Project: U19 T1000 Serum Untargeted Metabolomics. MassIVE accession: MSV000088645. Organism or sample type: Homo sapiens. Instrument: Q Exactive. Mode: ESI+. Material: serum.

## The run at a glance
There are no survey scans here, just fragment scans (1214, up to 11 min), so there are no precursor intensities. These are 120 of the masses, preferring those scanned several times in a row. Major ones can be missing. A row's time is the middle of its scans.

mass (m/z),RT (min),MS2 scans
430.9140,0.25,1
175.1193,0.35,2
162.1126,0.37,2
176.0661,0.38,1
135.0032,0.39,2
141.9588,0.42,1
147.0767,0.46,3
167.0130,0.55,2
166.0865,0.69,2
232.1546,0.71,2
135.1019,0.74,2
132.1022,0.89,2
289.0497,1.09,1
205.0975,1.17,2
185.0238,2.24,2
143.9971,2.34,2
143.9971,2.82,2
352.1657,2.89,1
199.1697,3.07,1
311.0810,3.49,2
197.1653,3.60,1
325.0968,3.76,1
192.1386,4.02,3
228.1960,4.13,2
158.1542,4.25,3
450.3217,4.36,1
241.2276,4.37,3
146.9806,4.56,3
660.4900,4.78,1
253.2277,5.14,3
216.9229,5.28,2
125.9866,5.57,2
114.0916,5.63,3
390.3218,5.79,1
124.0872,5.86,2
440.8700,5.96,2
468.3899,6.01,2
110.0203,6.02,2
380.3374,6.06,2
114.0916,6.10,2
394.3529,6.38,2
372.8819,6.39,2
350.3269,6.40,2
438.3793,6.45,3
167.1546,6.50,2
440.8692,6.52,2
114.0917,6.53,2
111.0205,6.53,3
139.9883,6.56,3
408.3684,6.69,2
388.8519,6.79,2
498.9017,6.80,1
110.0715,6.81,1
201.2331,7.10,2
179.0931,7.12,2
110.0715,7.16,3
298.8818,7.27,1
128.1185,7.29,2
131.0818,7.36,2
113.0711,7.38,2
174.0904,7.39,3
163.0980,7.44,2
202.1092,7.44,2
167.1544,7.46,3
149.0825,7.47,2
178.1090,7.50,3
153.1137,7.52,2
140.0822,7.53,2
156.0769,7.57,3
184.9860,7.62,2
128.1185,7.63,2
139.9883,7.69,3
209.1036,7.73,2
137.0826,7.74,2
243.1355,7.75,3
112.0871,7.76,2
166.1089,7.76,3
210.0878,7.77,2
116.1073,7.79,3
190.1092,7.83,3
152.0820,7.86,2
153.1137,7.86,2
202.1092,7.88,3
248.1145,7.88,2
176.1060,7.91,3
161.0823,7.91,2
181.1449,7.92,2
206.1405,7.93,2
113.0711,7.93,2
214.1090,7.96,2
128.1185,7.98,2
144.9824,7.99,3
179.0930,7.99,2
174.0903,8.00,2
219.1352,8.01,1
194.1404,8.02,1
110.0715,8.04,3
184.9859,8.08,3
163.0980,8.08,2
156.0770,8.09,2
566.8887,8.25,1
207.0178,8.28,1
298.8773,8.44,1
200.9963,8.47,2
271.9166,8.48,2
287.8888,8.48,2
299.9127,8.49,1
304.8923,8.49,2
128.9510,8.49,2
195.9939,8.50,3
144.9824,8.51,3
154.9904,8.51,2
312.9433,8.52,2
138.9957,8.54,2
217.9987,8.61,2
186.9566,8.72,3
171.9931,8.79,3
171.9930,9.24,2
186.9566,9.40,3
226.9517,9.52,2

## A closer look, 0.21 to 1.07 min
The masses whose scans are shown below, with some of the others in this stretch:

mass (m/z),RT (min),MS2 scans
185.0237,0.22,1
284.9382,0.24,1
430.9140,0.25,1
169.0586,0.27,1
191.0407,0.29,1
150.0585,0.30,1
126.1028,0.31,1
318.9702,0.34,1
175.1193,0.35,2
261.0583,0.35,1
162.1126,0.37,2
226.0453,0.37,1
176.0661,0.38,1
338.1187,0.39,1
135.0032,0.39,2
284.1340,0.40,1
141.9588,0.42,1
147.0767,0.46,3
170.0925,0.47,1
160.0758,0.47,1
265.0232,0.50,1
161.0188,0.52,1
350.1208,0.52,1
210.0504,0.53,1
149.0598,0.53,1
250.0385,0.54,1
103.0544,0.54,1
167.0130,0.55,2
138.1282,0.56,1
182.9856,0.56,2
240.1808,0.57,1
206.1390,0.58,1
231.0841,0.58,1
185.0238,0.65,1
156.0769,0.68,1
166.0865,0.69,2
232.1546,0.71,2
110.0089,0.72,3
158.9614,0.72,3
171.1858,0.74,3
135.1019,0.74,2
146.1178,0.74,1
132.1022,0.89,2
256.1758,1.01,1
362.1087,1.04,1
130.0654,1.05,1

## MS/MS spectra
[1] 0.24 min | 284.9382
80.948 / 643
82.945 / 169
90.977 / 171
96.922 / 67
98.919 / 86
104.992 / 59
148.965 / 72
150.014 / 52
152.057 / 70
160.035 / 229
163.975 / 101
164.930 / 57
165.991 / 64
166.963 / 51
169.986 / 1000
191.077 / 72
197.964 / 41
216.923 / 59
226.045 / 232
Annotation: Reads as inorganic or metal-containing ion. This scan alone may not settle the call.

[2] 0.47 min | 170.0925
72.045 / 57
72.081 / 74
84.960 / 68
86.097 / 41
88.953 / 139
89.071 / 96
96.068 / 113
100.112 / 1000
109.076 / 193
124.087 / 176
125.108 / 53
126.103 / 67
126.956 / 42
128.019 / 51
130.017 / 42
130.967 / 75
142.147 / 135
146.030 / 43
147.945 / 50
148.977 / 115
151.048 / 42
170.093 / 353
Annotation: Composition C7H12N3O2+; not identified further. Some main peaks are unassigned, so the spectrum may be mixed.

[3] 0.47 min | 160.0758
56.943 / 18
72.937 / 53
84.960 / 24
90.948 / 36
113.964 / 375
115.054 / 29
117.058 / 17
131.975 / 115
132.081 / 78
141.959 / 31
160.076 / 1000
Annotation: Composition C10H10NO+; not identified further.

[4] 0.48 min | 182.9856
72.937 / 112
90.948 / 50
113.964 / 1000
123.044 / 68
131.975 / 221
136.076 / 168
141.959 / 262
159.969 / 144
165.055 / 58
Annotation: Likely iron adduct ion: FeC5H7N2O2+.

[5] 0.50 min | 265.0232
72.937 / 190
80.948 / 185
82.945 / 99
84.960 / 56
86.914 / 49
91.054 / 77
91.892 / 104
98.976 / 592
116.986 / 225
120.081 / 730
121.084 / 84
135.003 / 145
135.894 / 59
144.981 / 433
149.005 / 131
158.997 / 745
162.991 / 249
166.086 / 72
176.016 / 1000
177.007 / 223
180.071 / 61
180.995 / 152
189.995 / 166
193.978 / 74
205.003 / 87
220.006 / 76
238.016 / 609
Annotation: Likely calcium adduct ion: CaC7H13O8+. This scan alone may not settle the call.

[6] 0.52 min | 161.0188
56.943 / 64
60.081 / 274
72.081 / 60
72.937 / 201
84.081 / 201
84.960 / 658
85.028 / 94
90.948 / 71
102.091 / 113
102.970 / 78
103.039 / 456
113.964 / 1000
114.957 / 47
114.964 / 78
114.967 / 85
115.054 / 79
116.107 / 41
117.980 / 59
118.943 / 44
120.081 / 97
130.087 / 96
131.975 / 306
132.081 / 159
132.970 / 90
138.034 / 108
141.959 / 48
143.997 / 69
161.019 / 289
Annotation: Reads as inorganic or metal-containing ion. This scan alone may not settle the call.

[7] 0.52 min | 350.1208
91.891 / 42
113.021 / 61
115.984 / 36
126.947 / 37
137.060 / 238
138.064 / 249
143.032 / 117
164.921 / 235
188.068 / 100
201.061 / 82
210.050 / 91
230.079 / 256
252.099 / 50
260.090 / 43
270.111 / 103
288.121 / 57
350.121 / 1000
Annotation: Composition C15H21NNaO7+; not identified further. This scan alone may not settle the call.
Annotated peaks:
- m/z 113.021 C3H6NaO3+
- m/z 137.060 C8H9O2+
- m/z 143.032 C4H8NaO4+
- m/z 188.068 C9H11NNaO2+
- m/z 230.079 C11H13NNaO3+
- m/z 260.090 C12H15NNaO4+ loss of C3H6O3
- m/z 270.111 C14H17NNaO3+ loss of CH4O4
- m/z 288.121 C14H19NNaO4+ loss of CH2O3
- m/z 350.121 C15H21NNaO7+ precursor

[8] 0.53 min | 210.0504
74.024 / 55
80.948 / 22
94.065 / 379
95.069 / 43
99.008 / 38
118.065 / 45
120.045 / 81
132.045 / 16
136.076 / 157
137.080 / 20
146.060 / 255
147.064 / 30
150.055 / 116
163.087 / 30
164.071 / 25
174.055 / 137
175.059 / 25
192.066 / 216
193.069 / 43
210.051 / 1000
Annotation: Small ions: 99.008 C4H3O3+, 74.024 C2H4NO2+.

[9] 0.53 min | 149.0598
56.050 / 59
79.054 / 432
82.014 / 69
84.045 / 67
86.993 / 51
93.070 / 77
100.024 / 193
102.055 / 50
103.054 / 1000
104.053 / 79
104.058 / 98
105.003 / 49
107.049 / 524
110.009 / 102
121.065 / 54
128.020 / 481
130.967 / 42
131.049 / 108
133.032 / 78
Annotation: C9H9O2+; most likely C9H8O2 as [M+H]+. No structure assigned.
Ranked candidates:
- O=C(O)CC(O)c1ccccc1 as [M+H-H2O]+ 0.16
- 3-Isochromanone, O=C1Cc2ccccc2CO1 as [M+H]+ 0.03
- other 0.81
Annotated peaks:
- m/z 79.054 C6H7+ loss of C3H2O2
- m/z 93.070 C7H9+ loss of C2O2
- m/z 103.054 C8H7+ loss of CH2O2
- m/z 107.049 C7H7O+ loss of C2H2O
- m/z 121.065 C8H9O+ loss of CO
- m/z 131.049 C9H7O+ loss of H2O

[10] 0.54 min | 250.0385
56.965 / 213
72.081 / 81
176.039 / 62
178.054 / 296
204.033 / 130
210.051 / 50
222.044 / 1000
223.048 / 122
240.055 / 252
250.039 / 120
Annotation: Likely calcium adduct ion: CaC10H12NO4+.

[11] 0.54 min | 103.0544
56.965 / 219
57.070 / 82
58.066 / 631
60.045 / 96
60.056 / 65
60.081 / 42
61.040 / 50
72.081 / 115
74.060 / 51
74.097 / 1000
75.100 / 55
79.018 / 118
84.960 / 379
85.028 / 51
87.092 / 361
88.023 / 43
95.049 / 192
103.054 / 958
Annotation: Best ion formula, uncertain: C8H7+. The call may need more than this one scan.

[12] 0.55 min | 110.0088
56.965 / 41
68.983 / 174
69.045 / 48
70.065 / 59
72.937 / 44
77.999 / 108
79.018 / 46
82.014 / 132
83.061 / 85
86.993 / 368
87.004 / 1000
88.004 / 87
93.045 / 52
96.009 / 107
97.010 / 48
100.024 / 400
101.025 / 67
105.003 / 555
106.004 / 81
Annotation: Likely magnesium adduct ion: MgC3H4NO2+.

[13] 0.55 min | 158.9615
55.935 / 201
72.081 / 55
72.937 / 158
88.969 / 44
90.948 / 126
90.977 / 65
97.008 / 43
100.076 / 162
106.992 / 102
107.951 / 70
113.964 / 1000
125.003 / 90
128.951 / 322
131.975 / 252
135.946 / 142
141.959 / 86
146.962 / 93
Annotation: Reads as salt cluster ion.

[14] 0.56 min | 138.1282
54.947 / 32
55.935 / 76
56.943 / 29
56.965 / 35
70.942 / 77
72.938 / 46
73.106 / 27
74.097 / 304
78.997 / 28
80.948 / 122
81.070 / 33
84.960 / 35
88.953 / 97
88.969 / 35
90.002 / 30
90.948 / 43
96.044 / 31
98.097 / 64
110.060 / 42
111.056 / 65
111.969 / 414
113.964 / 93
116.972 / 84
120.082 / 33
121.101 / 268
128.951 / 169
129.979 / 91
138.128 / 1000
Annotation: Composition C9H16N+; not identified further.

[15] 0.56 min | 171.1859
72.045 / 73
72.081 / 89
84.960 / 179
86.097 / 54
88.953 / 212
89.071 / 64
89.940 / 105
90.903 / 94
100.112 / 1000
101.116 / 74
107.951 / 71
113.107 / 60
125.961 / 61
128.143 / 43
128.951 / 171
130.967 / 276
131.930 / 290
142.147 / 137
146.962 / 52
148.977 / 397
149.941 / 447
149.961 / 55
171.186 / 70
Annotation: C10H23N2+; most likely C10H22N2 as [M+H]+. No structure assigned. Some main peaks are unassigned, so the spectrum may be mixed.

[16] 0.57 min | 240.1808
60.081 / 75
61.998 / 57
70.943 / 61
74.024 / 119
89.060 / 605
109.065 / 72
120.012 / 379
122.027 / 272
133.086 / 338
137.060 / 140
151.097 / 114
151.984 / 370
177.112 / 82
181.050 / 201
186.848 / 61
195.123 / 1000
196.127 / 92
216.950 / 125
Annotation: Best ion formula, uncertain: C10H26NO5+.
Ranked candidates for C10H22O5 [M+NH4]+:
- 3,6,9,12-Tetraoxatetradecan-1-ol, CCOCCOCCOCCOCCO 0.41
- other 0.59
Annotated peaks:
- m/z 89.060 C4H9O2+
- m/z 109.065 C7H9O+
- m/z 151.097 C6H15O4+ loss of C4H11NO
- m/z 177.112 C8H17O4+
- m/z 195.123 C8H19O5+ loss of C2H7N

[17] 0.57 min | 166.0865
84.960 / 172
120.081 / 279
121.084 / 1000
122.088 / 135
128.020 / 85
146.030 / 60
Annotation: Composition C9H12NO2+; not identified further. Some main peaks are unassigned, so the spectrum may be mixed.

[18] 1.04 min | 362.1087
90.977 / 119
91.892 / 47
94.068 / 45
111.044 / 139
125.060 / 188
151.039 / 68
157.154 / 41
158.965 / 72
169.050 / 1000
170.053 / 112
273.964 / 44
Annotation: Best ion formula, uncertain: C14H20NO10+. Another ion of the same compound would help confirm this.
Annotated peaks:
- m/z 111.044 C6H7O2+
- m/z 125.060 C7H9O2+
- m/z 151.039 C8H7O3+
- m/z 169.050 C8H9O4+

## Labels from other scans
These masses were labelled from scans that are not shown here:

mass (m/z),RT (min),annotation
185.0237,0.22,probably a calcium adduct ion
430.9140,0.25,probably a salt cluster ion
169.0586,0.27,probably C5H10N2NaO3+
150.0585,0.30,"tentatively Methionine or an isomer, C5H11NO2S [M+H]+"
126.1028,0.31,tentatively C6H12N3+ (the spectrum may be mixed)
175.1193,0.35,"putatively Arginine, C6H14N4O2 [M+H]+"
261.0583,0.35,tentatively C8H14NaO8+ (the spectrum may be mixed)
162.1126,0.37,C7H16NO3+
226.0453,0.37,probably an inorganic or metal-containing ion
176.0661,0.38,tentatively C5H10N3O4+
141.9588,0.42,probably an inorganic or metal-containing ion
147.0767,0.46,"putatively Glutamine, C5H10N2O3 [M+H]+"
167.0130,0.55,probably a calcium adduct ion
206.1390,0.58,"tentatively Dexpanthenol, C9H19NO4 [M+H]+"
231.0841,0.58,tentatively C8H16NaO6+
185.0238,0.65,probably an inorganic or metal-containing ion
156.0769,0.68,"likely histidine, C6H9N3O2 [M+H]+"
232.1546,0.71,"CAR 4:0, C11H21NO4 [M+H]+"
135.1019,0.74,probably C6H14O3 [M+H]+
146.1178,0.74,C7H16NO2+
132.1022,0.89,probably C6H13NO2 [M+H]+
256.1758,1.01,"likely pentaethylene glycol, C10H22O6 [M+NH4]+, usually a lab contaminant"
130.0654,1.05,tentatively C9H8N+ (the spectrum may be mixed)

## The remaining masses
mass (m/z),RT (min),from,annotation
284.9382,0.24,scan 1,probably an inorganic or metal-containing ion
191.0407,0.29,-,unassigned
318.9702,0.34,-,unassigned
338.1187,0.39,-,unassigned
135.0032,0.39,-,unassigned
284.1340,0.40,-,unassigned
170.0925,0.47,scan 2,probably C7H12N3O2+ (the spectrum may be mixed)
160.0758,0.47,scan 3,probably C10H10NO+
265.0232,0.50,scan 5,probably a calcium adduct ion
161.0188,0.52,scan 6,probably an inorganic or metal-containing ion
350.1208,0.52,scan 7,probably C15H21NNaO7+
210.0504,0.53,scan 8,unassigned
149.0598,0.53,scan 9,probably C9H8O2 [M+H]+
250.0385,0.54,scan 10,probably a calcium adduct ion
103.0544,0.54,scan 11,tentatively C8H7+
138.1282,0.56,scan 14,probably C9H16N+
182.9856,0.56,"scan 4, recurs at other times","probably an iron adduct ion (perhaps background, or a peak's tail)"
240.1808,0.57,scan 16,tentatively C10H26NO5+
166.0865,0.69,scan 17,probably C9H12NO2+ (the spectrum may be mixed)
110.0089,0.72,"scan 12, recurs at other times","probably a magnesium adduct ion (perhaps background, or a peak's tail)"
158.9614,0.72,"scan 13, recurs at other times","probably a salt cluster ion (perhaps background, or a peak's tail)"
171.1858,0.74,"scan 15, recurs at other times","probably C10H22N2 [M+H]+ (the spectrum may be mixed) (perhaps background, or a peak's tail)"
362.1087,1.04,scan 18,tentatively C14H20NO10+